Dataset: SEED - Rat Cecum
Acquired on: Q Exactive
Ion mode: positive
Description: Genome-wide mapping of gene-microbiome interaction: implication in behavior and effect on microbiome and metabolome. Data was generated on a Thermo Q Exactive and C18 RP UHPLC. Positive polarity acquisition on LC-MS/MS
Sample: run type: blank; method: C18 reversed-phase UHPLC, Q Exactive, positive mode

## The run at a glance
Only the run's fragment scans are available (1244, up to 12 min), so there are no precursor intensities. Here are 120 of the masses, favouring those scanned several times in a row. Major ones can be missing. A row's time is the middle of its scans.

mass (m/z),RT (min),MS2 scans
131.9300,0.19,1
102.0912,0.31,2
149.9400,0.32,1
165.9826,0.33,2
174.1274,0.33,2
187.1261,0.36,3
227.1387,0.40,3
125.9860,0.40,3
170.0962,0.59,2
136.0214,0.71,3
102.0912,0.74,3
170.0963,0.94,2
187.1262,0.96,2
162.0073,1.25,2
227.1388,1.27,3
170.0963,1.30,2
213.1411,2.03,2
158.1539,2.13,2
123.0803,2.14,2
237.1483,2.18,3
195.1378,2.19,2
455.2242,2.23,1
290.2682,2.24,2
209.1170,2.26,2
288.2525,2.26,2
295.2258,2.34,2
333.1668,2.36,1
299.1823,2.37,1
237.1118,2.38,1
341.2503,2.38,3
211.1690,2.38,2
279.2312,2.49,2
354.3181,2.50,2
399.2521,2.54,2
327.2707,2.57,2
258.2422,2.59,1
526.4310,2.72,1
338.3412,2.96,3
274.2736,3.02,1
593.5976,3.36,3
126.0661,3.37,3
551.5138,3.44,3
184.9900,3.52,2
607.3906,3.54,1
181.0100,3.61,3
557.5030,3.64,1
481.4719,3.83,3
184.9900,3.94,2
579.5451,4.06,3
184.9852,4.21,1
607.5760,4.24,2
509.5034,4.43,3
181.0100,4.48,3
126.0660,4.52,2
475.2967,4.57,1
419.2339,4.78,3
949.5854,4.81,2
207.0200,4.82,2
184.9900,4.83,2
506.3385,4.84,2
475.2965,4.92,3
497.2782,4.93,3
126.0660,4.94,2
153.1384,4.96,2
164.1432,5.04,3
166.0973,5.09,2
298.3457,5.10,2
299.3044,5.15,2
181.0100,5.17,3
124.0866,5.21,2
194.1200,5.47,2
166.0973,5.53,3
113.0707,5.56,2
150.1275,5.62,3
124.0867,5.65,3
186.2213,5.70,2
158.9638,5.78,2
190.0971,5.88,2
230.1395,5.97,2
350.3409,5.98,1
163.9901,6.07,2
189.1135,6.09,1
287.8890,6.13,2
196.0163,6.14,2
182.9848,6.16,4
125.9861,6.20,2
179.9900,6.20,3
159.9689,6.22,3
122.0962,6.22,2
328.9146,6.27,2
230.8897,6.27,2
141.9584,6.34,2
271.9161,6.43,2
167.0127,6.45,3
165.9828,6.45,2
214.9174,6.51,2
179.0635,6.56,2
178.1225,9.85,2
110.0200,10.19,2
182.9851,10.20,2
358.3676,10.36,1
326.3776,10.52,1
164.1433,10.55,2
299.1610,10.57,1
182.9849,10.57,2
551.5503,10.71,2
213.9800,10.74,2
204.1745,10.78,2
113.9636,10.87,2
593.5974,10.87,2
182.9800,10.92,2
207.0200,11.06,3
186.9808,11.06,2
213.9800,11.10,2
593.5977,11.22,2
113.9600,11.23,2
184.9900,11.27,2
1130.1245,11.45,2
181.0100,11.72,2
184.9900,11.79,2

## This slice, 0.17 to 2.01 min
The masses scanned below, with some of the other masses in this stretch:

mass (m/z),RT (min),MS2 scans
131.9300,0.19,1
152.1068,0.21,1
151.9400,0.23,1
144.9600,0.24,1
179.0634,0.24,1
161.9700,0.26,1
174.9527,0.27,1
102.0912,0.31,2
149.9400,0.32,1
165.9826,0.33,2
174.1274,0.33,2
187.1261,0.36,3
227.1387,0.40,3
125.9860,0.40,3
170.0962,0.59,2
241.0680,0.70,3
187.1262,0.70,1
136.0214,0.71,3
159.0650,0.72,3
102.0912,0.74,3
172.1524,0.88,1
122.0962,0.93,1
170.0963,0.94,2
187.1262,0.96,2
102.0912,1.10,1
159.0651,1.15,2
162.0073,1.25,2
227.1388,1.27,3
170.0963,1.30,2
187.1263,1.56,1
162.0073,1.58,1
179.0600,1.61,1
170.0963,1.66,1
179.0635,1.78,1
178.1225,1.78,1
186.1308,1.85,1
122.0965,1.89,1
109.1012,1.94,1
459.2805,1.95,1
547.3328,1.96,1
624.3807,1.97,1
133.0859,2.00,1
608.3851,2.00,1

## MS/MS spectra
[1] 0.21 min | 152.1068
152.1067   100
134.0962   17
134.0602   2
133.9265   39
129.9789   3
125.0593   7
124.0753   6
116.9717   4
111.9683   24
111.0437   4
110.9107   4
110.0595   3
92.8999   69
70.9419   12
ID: Ion formula C9H14NO+; adduct and structure open.

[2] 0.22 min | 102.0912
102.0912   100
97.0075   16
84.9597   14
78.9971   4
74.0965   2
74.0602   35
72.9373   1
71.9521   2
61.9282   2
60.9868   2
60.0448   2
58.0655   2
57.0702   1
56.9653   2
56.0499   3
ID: Ion formula C5H12NO+; adduct and structure open.
Peaks: 56.0499: C3H6N+ loss of C2H6O; 58.0655: C3H8N+ loss of C2H4O; 60.0448: C2H6NO+ loss of C3H6; 74.0602: C3H8NO+ loss of C2H4; 74.0965: C4H12N+ loss of CO; 102.0912: C5H12NO+ (precursor)

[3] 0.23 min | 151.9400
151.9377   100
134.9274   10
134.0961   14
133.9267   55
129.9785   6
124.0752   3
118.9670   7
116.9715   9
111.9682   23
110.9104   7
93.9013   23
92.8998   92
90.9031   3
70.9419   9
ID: Likely inorganic or metal-containing ion.

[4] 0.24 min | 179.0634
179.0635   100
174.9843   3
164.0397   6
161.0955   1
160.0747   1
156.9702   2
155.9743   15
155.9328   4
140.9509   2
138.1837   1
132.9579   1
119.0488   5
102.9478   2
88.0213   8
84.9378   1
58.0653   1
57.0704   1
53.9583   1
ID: No confident formula. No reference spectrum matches.

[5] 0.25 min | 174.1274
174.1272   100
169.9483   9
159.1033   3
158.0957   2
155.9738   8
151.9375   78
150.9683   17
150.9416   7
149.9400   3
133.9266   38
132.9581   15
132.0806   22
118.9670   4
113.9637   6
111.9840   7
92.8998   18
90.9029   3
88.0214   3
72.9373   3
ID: Ion formula probably C12H16N+. Much of the strong signal is not assigned to this ion.

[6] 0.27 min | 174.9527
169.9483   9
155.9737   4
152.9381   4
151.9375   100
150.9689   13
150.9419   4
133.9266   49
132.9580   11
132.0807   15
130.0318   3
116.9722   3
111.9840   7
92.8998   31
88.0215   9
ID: Likely inorganic or metal-containing ion.

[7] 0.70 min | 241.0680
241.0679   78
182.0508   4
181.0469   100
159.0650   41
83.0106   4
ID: Best structure, with high confidence: triacetin, CC(=O)OCC(COC(C)=O)OC(C)=O (C9H14O6, [M+Na]+).
Structure candidates for C9H14O6 [M+Na]+, most likely first: triacetin, CC(=O)OCC(COC(C)=O)OC(C)=O (0.91); something else (0.09)
Peaks: 159.0650: C7H11O4+ loss of C2H3NaO2; 181.0469: C7H10NaO4+ loss of C2H4O2; 241.0679: C9H14NaO6+ (precursor)

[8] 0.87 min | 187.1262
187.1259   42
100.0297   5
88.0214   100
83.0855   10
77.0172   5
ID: Likely formula C9H18N2S ([M+H]+, ion C9H19N2S+).
Peaks: 83.0855: C6H11+ loss of C3H8N2S; 88.0214: C3H6NS+ loss of C6H13N; 187.1259: C9H19N2S+ (precursor)

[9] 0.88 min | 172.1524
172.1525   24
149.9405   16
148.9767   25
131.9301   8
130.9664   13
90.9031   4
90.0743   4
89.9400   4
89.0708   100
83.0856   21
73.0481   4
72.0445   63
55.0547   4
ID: Likely formula C9H18N2O ([M+H]+, ion C9H19N2O+). What was isolated is the M+1 isotope of that ion.

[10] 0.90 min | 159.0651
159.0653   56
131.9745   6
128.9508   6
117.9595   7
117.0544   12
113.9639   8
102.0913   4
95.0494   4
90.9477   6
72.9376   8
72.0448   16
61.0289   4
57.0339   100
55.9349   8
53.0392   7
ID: Ion formula C7H11O4+; adduct and structure open. May be an in-source fragment.
Peaks: 53.0392: C4H5+ loss of C3H6O4; 57.0339: C3H5O+ loss of C4H6O3; 61.0289: C2H5O2+ loss of C5H6O2; 117.0544: C5H9O3+ loss of C2H2O; 159.0653: C7H11O4+ (precursor)

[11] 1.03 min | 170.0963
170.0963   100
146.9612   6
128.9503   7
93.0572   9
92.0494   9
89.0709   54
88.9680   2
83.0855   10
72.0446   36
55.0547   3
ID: Ion formula C12H12N+; adduct and structure open.

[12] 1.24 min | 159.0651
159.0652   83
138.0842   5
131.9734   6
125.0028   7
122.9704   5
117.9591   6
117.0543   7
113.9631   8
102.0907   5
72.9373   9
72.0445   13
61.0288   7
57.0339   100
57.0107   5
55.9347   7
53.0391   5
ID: Ion formula C7H11O4+; adduct and structure open. May be an in-source fragment.
Peaks: 53.0391: C4H5+ loss of C3H6O4; 57.0339: C3H5O+ loss of C4H6O3; 61.0288: C2H5O2+ loss of C5H6O2; 117.0543: C5H9O3+ loss of C2H2O; 159.0652: C7H11O4+ (precursor)

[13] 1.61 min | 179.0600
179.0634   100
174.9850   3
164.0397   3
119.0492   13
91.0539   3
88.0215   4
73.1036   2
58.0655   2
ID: Small ions: 91.0539 C7H7+, 58.0655 C3H8N+. Possible markers: 91.0539 (benzyl or tropylium). No confident formula. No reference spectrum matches.

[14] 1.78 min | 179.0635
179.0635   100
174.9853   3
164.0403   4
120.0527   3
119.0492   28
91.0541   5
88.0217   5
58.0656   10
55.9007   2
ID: Small ions: 91.0541 C7H7+. Possible markers: 91.0541 (benzyl or tropylium). No confident formula. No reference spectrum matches.

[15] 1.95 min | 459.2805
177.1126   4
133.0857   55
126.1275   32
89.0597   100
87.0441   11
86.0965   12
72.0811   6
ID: Small ions: 133.0857 C6H13O3+, 126.1275 C8H16N+, 89.0597 C4H9O2+, 87.0441 C4H7O2+, 86.0965 C5H12N+, 72.0811 C4H10N+. Possible markers: 133.0857 (polyethylene glycol unit), 89.0597 (polyethylene glycol unit). Formula candidates: C21H39N4O7+ 0.31. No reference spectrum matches.

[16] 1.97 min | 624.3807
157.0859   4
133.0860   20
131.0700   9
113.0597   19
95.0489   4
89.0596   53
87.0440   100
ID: Small ions: 133.0860 C6H13O3+, 131.0700 C6H11O3+, 113.0597 C6H9O2+, 89.0596 C4H9O2+, 87.0440 C4H7O2+. Possible markers: 133.0860 (polyethylene glycol unit), 89.0596 (polyethylene glycol unit). No confident formula. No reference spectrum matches.

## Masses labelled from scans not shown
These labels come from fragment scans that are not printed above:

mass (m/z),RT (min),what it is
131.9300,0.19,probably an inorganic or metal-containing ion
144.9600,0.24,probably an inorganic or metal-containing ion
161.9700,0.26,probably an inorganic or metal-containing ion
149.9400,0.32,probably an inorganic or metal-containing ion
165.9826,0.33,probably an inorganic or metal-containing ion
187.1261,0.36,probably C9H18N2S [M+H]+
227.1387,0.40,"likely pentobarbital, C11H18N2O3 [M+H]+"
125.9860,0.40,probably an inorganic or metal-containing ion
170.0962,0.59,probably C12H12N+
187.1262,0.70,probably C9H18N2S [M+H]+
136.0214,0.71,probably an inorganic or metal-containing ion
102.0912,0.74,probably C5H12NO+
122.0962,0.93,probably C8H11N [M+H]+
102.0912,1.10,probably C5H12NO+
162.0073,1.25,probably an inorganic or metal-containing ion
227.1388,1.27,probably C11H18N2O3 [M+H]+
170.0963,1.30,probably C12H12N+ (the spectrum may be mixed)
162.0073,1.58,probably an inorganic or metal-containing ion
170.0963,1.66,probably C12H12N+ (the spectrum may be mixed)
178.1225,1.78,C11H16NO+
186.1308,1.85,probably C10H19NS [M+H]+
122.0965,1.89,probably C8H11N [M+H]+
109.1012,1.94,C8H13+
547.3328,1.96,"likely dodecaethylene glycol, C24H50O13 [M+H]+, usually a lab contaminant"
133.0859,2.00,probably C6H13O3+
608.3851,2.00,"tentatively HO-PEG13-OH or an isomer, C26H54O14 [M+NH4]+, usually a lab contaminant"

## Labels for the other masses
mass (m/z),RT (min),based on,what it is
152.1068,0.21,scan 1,probably C9H14NO+
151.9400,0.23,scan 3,probably an inorganic or metal-containing ion
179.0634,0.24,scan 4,unknown
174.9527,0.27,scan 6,probably an inorganic or metal-containing ion
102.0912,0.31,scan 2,C5H12NO+
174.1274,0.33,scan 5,tentatively C12H16N+ (the spectrum may be mixed)
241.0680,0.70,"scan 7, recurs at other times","triacetin, C9H14O6 [M+Na]+ (perhaps background, or a peak's tail)"
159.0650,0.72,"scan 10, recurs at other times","C7H11O4+ (perhaps background, or a peak's tail)"
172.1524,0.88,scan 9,perhaps an isotope peak of C9H19N2O+
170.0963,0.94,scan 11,probably C12H12N+
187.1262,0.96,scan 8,probably C9H18N2S [M+H]+
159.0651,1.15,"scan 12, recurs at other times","C7H11O4+ (perhaps background, or a peak's tail)"
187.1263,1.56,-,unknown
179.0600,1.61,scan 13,unknown
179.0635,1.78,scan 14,unknown
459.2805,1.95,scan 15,unknown
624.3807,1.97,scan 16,unknown